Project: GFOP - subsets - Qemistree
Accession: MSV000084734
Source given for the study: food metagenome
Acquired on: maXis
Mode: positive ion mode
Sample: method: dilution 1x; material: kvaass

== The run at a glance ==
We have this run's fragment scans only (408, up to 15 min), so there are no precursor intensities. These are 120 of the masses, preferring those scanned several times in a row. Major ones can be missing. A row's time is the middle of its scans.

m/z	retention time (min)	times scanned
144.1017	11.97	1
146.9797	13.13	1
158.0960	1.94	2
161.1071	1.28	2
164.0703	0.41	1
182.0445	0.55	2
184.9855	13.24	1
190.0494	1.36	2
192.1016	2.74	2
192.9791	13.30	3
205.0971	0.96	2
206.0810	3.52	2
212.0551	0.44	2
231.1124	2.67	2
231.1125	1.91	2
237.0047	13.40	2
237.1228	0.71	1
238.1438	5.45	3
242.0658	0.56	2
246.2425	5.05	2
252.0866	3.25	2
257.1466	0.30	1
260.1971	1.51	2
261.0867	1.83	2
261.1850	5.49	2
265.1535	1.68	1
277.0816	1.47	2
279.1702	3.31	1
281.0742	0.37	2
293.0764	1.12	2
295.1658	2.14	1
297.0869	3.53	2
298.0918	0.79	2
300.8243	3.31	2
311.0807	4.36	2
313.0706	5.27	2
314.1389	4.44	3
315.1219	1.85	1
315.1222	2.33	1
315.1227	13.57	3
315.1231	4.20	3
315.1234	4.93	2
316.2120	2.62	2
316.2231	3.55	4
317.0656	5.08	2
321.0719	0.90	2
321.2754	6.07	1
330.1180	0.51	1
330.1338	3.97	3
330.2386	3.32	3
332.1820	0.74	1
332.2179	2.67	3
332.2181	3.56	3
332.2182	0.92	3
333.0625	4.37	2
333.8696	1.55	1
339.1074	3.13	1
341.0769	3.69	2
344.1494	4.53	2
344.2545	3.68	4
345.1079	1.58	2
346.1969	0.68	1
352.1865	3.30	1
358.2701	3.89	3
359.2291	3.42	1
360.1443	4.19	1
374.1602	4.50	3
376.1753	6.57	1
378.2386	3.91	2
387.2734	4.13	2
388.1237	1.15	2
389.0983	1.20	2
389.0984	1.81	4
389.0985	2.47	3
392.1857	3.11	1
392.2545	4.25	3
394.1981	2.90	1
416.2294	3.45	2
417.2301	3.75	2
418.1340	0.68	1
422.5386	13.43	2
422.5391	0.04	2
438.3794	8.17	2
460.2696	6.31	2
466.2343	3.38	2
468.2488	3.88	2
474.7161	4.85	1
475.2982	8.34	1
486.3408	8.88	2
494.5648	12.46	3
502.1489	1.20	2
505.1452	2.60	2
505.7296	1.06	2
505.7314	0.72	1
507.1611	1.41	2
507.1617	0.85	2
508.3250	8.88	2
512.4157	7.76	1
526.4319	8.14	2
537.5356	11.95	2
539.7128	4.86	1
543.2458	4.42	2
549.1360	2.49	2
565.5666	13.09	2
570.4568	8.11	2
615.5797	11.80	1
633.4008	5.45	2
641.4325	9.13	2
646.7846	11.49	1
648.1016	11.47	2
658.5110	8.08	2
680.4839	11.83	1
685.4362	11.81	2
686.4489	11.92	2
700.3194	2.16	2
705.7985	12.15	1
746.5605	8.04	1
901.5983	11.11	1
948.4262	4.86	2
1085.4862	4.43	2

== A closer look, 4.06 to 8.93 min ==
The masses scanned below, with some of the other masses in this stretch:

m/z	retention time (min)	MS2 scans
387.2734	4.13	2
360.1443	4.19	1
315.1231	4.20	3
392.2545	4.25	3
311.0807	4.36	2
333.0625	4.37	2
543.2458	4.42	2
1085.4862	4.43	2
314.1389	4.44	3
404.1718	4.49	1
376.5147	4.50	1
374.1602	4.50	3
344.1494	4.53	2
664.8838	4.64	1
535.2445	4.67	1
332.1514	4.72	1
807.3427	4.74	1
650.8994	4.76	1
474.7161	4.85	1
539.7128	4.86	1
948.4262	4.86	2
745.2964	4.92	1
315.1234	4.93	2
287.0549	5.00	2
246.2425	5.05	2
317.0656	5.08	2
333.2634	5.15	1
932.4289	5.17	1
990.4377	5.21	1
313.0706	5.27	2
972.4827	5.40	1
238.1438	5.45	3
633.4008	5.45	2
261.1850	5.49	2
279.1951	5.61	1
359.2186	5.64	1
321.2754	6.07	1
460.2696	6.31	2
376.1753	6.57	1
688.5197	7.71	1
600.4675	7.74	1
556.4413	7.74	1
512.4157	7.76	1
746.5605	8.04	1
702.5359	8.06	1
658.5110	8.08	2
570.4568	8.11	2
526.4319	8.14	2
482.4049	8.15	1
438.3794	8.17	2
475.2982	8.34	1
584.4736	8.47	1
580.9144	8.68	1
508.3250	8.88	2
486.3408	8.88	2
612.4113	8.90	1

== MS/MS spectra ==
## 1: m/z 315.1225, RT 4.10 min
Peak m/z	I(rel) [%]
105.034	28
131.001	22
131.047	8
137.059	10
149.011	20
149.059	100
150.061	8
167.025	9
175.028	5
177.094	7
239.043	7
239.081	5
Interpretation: [M+H]+ of C18H18O5; best candidate, uncertain: Diethylene glycol dibenzoate, O=C(OCCOCCOC(=O)c1ccccc1)c1ccccc1. Confidence 0.67.
Candidates for C18H18O5 [M+H]+, with the chance of each:
  Diethylene glycol dibenzoate, O=C(OCCOCCOC(=O)c1ccccc1)c1ccccc1, p=67%
  something else, p=33%

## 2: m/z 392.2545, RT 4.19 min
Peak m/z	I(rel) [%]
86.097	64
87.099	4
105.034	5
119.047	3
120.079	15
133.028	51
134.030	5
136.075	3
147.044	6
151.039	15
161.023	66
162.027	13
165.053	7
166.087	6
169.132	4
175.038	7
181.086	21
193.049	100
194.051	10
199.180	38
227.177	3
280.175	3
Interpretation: C21H34N3O4+; most likely C21H33N3O4 as [M+H]+. No structure assigned. A better scan would help confirm this. Confidence 0.76.

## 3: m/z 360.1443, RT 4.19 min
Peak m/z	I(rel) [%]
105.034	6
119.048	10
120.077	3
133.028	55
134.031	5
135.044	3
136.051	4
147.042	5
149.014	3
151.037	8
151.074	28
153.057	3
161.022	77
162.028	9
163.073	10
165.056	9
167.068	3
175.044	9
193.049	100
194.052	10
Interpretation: Composition C19H22NO6+; not identified further. Confidence 1.00.

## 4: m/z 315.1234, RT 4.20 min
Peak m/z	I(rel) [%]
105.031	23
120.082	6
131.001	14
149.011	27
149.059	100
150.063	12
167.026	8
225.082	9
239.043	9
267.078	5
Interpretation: Likely Diethylene glycol dibenzoate, O=C(OCCOCCOC(=O)c1ccccc1)c1ccccc1 (C18H18O5, [M+H]+). A better scan would help confirm this. Confidence 0.77.
Candidates for C18H18O5 [M+H]+, with the chance of each:
  Diethylene glycol dibenzoate, O=C(OCCOCCOC(=O)c1ccccc1)c1ccccc1, p=77%
  something else, p=23%

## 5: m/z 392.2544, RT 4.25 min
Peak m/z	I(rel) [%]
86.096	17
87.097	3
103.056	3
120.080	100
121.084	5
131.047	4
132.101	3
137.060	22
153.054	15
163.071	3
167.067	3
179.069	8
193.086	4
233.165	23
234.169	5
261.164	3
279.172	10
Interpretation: Tentatively Phe-Ile-Leu, CCC(C)C(NC(=O)C(N)Cc1ccccc1)C(=O)NC(CC(C)C)C(=O)O or a related isomer (C21H33N3O4, [M+H]+). Confidence 0.52. Likely class: Polypeptides.

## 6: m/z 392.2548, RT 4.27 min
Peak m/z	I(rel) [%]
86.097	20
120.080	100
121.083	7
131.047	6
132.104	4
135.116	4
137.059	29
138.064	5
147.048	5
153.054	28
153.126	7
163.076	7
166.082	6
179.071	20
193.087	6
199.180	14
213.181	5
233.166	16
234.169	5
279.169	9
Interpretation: Tentatively Phe-Leu-Ile, CCC(C)C(NC(=O)C(CC(C)C)NC(=O)C(N)Cc1ccccc1)C(=O)O or a related isomer (C21H33N3O4, [M+H]+). A better scan would help confirm this. Confidence 0.50.

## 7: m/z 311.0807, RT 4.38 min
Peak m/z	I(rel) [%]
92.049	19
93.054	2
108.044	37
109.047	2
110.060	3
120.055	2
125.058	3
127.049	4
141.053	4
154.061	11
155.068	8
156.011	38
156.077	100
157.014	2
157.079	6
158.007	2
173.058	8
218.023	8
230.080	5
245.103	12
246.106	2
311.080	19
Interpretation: Fragment formulas: 156.077 C6H10N3O2+, 156.011 C6H6NO2S+. Likely Sulfadimethoxine, COc1cc(NS(=O)(=O)c2ccc(N)cc2)nc(OC)n1 (C12H14N4O4S, [M+H]+). Confidence 0.79. Likely class: Benzene and substituted derivatives.
Candidates for C12H14N4O4S [M+H]+, with the chance of each:
  Sulfadimethoxine, COc1cc(NS(=O)(=O)c2ccc(N)cc2)nc(OC)n1, p=79%
  sulphamoprine, COc1cc(OC)nc(NS(=O)(=O)c2ccc(N)cc2)n1, p=9%
  Sulfadoxine, COc1ncnc(NS(=O)(=O)c2ccc(N)cc2)c1OC, p=5%
  something else, p=7%

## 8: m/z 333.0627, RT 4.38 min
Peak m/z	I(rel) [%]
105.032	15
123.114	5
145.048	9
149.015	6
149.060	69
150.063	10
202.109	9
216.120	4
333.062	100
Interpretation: Comes out with scan 7, and together they fit one molecule, C12H14N4O4S, as [M+H]+ there and [M+Na]+ here. Likely Sulfadimethoxine, COc1cc(NS(=O)(=O)c2ccc(N)cc2)nc(OC)n1 (C12H14N4O4S, [M+Na]+). Confidence 0.74. Likely class: Benzene and substituted derivatives. Another ion of the same compound would help confirm this.

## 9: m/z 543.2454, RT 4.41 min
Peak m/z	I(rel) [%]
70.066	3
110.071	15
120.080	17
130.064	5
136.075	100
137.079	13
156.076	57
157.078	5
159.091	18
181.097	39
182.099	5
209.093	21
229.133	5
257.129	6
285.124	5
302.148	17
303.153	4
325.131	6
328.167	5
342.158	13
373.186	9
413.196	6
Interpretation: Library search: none. No confident formula. Low-mass fragments fit 159.091 C10H11N2+, 136.075 C8H10NO+, 120.080 C8H10N+, 110.071 C5H8N3+. Commonly read as 159.091 (tryptophan immonium), 136.075 (tyrosine immonium), 120.080 (phenylalanine immonium), though other structures fit.

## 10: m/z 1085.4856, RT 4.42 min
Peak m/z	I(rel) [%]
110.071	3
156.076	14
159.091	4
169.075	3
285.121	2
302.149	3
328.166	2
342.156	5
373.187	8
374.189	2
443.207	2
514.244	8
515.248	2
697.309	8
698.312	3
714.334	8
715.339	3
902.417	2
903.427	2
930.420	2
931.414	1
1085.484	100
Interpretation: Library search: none. No confident formula. Low-mass fragments fit 159.091 C10H11N2+, 156.076 C6H10N3O2+, 110.071 C5H8N3+. Commonly read as 159.091 (tryptophan immonium), 110.071 (histidine immonium), though other structures fit.

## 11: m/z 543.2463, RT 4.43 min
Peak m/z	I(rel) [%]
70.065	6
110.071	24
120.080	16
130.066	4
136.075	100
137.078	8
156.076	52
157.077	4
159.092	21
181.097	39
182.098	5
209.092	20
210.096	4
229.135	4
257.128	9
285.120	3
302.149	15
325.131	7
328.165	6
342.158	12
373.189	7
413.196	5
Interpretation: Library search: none. No confident formula. Low-mass fragments fit 159.092 C10H11N2+, 156.076 C6H10N3O2+, 136.075 C8H10NO+, 120.080 C8H10N+, 110.071 C5H8N3+. Commonly read as 159.092 (tryptophan immonium), 136.075 (tyrosine immonium), 120.080 (phenylalanine immonium), though other structures fit.

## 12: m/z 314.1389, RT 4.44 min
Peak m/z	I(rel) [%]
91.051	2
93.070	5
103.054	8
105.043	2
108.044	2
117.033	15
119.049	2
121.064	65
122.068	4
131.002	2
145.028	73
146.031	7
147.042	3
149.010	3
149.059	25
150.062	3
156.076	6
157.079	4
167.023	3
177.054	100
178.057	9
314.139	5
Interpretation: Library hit: feruloyltyramine; C18H19NO4; [M+H]+; COc1cc(C=CC(=O)NCCc2ccc(O)cc2)ccc1O. Belongs to Benzenoids / Phenols.

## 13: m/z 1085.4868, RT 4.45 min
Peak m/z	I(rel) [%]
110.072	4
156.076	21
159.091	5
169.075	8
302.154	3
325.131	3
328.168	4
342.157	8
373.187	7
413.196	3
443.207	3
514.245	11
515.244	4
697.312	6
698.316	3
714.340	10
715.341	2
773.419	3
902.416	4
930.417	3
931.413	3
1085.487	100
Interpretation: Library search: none. No confident formula. Low-mass fragments fit 159.091 C10H11N2+, 156.076 C6H10N3O2+. Commonly read as 159.091 (tryptophan immonium), though other structures fit.

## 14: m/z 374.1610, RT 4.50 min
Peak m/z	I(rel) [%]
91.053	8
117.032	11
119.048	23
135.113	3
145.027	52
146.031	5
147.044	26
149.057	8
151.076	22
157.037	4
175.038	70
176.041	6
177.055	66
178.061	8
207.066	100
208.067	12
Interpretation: Composition C20H24NO6+; not identified further. Confidence 0.96. Likely class: Cinnamic acids and derivatives. A better scan would help confirm this.

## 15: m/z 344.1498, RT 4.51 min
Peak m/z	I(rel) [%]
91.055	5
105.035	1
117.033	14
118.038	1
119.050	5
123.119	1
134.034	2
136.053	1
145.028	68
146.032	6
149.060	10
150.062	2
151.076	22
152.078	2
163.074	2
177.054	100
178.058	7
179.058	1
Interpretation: Level 2: n-feruloyl-3-methoxytyramine | C19H21NO5 | [M+H]+ | COc1cc(C=CC(O)=NCCc2ccc(O)c(OC)c2)ccc1O. (Cinnamic acids and derivatives)

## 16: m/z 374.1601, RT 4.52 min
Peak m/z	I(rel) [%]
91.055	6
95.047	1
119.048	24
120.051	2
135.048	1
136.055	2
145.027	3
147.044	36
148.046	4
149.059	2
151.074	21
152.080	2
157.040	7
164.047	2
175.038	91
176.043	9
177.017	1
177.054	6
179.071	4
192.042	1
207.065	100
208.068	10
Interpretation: Composition C20H24NO6+; not identified further. Confidence 1.00. Likely class: Cinnamic acids and derivatives.

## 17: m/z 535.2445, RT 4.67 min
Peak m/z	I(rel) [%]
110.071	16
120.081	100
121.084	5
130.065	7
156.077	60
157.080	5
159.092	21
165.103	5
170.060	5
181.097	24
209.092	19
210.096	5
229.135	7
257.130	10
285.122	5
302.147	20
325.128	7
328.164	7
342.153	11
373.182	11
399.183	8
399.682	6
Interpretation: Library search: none. No confident formula. Low-mass fragments fit 130.065 C9H8N+, 120.081 C8H10N+, 110.071 C5H8N3+. Commonly read as 120.081 (phenylalanine immonium), 110.071 (histidine immonium), though other structures fit.

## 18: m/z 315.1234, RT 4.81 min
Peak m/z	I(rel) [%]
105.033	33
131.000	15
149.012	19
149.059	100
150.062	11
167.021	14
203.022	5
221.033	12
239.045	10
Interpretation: [M+H]+ of C18H18O5; best candidate, uncertain: Diethylene glycol dibenzoate, O=C(OCCOCCOC(=O)c1ccccc1)c1ccccc1. Confidence 0.68.
Candidates for C18H18O5 [M+H]+, with the chance of each:
  Diethylene glycol dibenzoate, O=C(OCCOCCOC(=O)c1ccccc1)c1ccccc1, p=68%
  something else, p=32%

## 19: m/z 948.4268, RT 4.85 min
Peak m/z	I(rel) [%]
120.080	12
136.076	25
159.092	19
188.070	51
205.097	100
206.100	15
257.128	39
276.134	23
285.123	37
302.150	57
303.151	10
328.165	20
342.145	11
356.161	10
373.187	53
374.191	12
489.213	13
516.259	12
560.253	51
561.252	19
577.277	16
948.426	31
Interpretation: Ion formula probably C49H58N9O11+. Confidence 0.72.

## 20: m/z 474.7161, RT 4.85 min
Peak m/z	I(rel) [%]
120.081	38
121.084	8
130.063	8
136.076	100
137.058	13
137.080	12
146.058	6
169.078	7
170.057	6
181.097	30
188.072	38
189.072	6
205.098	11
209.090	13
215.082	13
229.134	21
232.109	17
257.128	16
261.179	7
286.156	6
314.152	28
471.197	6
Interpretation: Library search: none. No confident formula. Low-mass fragments fit 136.076 C8H10NO+, 120.081 C8H10N+. Commonly read as 136.076 (tyrosine immonium), 120.081 (phenylalanine immonium), though other structures fit.

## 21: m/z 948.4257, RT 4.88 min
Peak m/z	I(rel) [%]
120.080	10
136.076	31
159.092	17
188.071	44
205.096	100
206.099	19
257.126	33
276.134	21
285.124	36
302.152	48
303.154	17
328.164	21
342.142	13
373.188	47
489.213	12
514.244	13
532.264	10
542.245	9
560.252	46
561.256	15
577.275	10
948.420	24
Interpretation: Ion formula probably C49H58N9O11+. Confidence 0.72.

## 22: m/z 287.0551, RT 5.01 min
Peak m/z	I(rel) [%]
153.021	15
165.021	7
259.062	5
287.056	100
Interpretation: Composition C15H11O6+; not identified further.

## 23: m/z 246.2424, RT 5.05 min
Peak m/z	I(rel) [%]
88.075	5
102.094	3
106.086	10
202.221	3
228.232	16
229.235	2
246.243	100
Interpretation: Peaks explained: 228.232 C14H30NO+, 106.086 C4H12NO2+, 88.075 C4H10NO+. Composition C14H32NO2+; not identified further. Confidence 1.00.
Candidates, with the chance of each:
  2-[decyl(2-hydroxyethyl)amino]ethanol, CCCCCCCCCCN(CCO)CCO as [M+H]+, p=43%
  Myristic acid, CCCCCCCCCCCCCC(=O)O as [M+NH4]+, p=12%
  something else, p=45%

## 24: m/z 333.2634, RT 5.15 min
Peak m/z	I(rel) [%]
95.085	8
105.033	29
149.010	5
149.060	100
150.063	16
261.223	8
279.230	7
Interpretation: Composition C18H37O5+; not identified further. A better scan would help confirm this.

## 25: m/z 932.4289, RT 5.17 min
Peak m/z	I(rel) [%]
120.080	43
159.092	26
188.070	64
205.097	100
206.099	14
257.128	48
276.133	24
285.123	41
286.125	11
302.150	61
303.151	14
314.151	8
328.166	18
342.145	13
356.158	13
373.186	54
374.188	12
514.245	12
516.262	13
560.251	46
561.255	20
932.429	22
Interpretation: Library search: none. No confident formula. Low-mass fragments fit 159.092 C10H11N2+, 120.080 C8H10N+. Commonly read as 159.092 (tryptophan immonium), 120.080 (phenylalanine immonium), though other structures fit.

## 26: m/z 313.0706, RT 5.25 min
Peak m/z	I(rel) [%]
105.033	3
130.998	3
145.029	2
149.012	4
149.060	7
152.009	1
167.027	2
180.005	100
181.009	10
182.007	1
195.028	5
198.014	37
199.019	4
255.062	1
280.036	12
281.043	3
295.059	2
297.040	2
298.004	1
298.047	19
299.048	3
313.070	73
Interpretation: Fragments: 195.028 C9H7O5+, 149.060 C9H9O2+. C17H13O6+; most likely C17H12O6 as [M+H]+. No structure assigned. Confidence 1.00.
Candidates for C17H12O6 [M+H]+, with the chance of each:
  Betavulgarin, COc1c2c(cc3occ(-c4ccccc4O)c(=O)c13)OCO2, p=49%
  something else, p=51%

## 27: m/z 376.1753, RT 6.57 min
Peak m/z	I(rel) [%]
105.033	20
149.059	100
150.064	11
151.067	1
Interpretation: Triethylene glycol dibenzoate, O=C(OCCOCCOCCOC(=O)c1ccccc1)c1ccccc1; C20H22O6, [M+NH4]+. No standard was run. Confidence 0.97. Likely class: Benzene and substituted derivatives.
Candidates for C20H22O6 [M+NH4]+, with the chance of each:
  Triethylene glycol dibenzoate, O=C(OCCOCCOCCOC(=O)c1ccccc1)c1ccccc1, p=97%
  something else, p=3%

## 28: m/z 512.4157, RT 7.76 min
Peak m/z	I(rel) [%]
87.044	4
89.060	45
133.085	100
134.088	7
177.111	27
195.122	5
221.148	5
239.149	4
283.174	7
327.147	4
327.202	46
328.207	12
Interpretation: C26H58NO8+; most likely C26H54O8 as [M+NH4]+. No structure assigned. Confidence 0.93. Likely class: Organooxygen compounds.
Candidates for C26H54O8 [M+NH4]+, with the chance of each:
  Dodecylheptaglycol, CCCCCCCCCCCCOCCOCCOCCOCCOCCOCCOCCO, p=38%
  CCCCCCCCCCC(C)OCCOCCOCCOCCOCCOCCOCCO (in silico), p=4%
  CCCCCCCC(CCCC)OCCOCCOCCOCCOCCOCCOCCO, p=4%
  something else, p=54%

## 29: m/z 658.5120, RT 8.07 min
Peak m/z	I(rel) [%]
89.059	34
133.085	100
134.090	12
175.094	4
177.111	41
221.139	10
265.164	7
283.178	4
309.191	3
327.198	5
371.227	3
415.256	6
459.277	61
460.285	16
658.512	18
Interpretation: C33H72NO11+; most likely C33H68O11 as [M+NH4]+. No structure assigned. Confidence 0.92. Likely class: Organooxygen compounds.
Candidates for C33H68O11 [M+NH4]+, with the chance of each:
  CCCCCCCCCCCC(C)OCCOCCOCCOCCOCCOCCOCCOCCOCCOCCO, p=13%
  C13-Alcohol-10-ethoxylate, CCCCCCCCCCCCCOCCOCCOCCOCCOCCOCCOCCOCCOCCOCCO, p=11%
  something else, p=76%

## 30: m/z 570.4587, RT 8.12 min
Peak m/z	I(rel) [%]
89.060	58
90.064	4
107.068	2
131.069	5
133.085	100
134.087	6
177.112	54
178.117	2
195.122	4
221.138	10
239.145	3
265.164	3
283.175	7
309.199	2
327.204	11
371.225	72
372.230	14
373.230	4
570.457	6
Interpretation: Peaks explained: 371.225 C16H35O9+, 283.175 C12H27O7+, 221.138 C10H21O5+, 177.112 C8H17O4+, 133.085 C6H13O3+, 89.060 C4H9O2+. C29H64NO9+; most likely C29H60O9 as [M+NH4]+. No structure assigned. Confidence 0.94. Likely class: Organooxygen compounds.
Candidates for C29H60O9 [M+NH4]+, with the chance of each:
  CCCCCCCCCCCC(C)OCCOCCOCCOCCOCCOCCOCCOCCO, p=26%
  CCCCCCCCCCCCCOCCOCCOCCOCCOCCOCCOCCOCCO, p=14%
  CCCCCCCCCCC(CC)OCCOCCOCCOCCOCCOCCOCCOCCO (in silico), p=4%
  CCCCCCC(CCCCCC)OCCOCCOCCOCCOCCOCCOCCOCCO (in silico), p=3%
  something else, p=53%

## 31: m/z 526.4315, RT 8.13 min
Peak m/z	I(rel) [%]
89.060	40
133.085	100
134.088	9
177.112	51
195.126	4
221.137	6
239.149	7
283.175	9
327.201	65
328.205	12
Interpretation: C27H60NO8+; most likely C27H56O8 as [M+NH4]+. No structure assigned. Confidence 0.97. Likely class: Organooxygen compounds.
Candidates for C27H56O8 [M+NH4]+, with the chance of each:
  CCCCCCCCCCCCCOCCOCCOCCOCCOCCOCCOCCO, p=19%
  CCCCCCCCCCCC(C)OCCOCCOCCOCCOCCOCCOCCO (in silico), p=10%
  something else, p=71%

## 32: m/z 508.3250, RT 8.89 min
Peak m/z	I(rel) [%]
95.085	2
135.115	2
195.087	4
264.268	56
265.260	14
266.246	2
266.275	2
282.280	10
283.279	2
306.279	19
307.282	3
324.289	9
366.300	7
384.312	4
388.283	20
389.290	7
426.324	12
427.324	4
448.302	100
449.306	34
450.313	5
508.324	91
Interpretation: Peaks explained: 388.283 C24H38NO3+, 264.268 C18H34N+. C26H47NNaO7+; most likely C26H47NO7 as [M+Na]+. No structure assigned. Confidence 0.99. Likely class: Carboxylic acids and derivatives.
Candidates for C26H47NO7 [M+Na]+, with the chance of each:
  [(2S,3S,4R)-2-acetamido-3,4-diacetyloxyoctadecyl] acetate, CCCCCCCCCCCCCCC(OC(C)=O)C(OC(C)=O)C(COC(C)=O)NC(C)=O, p=33%
  CC(=O)NC(COC(C)=O)C(OC(C)=O)C(CCCCCCCCCCCC(C)C)OC(C)=O (in silico), p=7%
  [(2R,3R,6S)-2-acetamido-3,6-diacetyloxyoctadecyl] acetate, CCCCCCCCCCCCC(CCC(OC(C)=O)C(COC(C)=O)NC(C)=O)OC(C)=O, p=5%
  something else, p=55%

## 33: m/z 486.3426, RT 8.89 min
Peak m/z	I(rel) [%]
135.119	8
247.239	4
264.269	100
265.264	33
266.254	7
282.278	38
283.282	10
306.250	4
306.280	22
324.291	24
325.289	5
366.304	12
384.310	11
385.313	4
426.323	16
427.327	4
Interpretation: C26H48NO7+; most likely C26H47NO7 as [M+H]+. No structure assigned. Confidence 0.93. Likely class: Carboxylic acids and derivatives. Another ion of the same compound would help confirm this.

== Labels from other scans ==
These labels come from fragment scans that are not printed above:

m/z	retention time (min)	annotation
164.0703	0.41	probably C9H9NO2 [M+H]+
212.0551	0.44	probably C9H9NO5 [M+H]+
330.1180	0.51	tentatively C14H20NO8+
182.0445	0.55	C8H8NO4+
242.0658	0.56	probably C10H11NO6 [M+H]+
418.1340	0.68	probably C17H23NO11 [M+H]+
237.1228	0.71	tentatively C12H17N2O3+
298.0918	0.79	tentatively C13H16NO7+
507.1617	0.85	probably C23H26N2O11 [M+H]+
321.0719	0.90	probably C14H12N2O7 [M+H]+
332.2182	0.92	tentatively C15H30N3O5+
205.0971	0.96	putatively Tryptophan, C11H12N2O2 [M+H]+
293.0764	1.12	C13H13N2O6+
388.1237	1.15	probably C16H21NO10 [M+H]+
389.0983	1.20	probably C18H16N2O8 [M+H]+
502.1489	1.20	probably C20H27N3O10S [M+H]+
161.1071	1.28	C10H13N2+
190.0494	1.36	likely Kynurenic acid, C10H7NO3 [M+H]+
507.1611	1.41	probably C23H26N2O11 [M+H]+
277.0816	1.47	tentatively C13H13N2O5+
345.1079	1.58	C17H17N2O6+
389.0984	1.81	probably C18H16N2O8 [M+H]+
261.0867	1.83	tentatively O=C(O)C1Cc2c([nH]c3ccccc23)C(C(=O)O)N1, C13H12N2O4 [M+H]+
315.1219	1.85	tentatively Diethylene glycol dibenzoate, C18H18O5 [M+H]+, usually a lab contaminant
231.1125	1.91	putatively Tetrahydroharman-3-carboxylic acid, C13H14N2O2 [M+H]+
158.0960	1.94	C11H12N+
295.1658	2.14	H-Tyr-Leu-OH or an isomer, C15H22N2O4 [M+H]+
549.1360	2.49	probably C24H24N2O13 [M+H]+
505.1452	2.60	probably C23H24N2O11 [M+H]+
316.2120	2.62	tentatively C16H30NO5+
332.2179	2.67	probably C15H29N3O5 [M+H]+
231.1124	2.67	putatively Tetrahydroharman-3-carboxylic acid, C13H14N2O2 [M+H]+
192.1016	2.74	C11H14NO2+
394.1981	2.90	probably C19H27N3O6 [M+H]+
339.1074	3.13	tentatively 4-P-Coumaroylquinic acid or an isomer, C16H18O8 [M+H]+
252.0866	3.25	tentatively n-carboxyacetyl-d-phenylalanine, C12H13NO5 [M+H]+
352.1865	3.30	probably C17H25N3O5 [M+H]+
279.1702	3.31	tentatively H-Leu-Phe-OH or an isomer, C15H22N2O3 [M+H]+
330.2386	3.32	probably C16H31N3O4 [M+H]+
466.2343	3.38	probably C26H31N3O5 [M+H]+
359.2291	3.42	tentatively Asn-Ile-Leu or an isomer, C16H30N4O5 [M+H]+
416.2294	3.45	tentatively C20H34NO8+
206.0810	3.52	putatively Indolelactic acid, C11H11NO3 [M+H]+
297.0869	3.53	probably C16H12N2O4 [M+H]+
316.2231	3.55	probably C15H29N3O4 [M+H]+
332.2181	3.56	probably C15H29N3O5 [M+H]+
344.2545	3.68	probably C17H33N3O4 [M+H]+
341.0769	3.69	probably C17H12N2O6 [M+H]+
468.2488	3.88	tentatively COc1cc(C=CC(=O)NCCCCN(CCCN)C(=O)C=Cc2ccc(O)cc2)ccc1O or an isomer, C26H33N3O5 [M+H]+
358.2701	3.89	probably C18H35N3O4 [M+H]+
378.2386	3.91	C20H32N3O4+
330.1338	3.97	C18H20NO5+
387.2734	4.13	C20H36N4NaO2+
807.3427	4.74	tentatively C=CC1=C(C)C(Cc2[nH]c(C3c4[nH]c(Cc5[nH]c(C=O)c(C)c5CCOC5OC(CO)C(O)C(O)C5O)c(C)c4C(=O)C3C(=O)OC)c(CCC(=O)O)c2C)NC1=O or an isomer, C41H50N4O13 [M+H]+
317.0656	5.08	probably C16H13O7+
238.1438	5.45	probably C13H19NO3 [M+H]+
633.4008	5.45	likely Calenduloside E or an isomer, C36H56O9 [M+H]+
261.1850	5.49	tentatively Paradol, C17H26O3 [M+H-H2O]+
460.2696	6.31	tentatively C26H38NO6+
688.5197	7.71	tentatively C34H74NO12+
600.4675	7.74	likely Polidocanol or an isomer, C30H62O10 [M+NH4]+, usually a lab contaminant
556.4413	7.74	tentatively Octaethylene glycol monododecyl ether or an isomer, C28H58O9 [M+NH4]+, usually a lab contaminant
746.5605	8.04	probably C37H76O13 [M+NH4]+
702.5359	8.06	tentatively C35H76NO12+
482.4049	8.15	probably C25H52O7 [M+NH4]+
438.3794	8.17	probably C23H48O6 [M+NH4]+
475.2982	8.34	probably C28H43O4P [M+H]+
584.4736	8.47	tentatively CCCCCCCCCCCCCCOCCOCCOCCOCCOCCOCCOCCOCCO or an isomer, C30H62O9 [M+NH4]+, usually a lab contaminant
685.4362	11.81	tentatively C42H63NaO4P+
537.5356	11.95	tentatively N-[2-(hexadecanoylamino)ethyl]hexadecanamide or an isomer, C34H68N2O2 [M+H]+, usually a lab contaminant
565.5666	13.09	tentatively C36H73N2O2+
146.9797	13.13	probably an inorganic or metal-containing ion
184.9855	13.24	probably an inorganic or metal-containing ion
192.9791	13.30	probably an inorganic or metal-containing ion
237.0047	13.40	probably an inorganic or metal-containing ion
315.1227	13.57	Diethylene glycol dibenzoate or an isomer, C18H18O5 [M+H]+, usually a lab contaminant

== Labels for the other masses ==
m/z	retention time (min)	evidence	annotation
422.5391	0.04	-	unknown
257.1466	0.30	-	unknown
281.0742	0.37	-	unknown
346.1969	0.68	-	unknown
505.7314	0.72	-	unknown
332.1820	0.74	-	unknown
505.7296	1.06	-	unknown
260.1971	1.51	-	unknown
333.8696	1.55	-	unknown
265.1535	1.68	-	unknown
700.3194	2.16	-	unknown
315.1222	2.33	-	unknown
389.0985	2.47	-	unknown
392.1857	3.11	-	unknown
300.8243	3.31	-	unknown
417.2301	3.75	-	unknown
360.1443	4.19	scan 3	C19H22NO6+
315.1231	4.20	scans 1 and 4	likely Diethylene glycol dibenzoate, C18H18O5 [M+H]+, usually a lab contaminant
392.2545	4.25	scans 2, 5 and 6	tentatively Phe-Ile-Leu or an isomer, C21H33N3O4 [M+H]+
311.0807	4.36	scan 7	likely Sulfadimethoxine, C12H14N4O4S [M+H]+, often an added standard
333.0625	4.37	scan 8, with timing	probably [M+Na]+ of the molecule that gives 311.0807 (likely Sulfadimethoxine), often an added standard
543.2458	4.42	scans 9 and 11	unknown
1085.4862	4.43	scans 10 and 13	unknown
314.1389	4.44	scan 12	putatively feruloyltyramine, C18H19NO4 [M+H]+
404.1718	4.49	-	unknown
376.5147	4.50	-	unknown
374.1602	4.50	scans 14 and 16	probably C20H24NO6+
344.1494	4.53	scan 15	putatively n-feruloyl-3-methoxytyramine, C19H21NO5 [M+H]+
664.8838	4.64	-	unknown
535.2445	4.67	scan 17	unknown
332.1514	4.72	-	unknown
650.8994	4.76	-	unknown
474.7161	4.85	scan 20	unknown
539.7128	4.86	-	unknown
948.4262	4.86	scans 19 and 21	tentatively C49H58N9O11+
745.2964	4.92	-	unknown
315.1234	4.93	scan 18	tentatively Diethylene glycol dibenzoate, C18H18O5 [M+H]+, usually a lab contaminant
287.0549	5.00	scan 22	probably C15H11O6+
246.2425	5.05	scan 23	C14H32NO2+
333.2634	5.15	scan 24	probably C18H37O5+
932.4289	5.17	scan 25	unknown
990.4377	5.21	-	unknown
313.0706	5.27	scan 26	probably C17H12O6 [M+H]+
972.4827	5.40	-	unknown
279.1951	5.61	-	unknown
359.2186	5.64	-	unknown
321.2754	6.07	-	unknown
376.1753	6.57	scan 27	Triethylene glycol dibenzoate, C20H22O6 [M+NH4]+, usually a lab contaminant
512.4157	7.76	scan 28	probably C26H54O8 [M+NH4]+
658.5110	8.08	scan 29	probably C33H68O11 [M+NH4]+
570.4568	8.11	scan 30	probably C29H60O9 [M+NH4]+
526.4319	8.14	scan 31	probably C27H56O8 [M+NH4]+
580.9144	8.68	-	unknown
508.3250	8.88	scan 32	probably C26H47NO7 [M+Na]+
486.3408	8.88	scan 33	probably C26H47NO7 [M+H]+
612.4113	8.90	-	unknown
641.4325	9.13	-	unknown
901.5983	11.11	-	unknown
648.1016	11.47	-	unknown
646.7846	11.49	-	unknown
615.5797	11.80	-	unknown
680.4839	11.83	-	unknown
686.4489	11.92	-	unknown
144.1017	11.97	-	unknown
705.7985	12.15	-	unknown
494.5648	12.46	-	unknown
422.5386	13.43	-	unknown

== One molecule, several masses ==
- At 4.36 min, 2 masses probably come from one molecule, likely Sulfadimethoxine (C12H14N4O4S), often an added standard: 311.0807 [M+H]+ and 333.0625 [M+Na]+.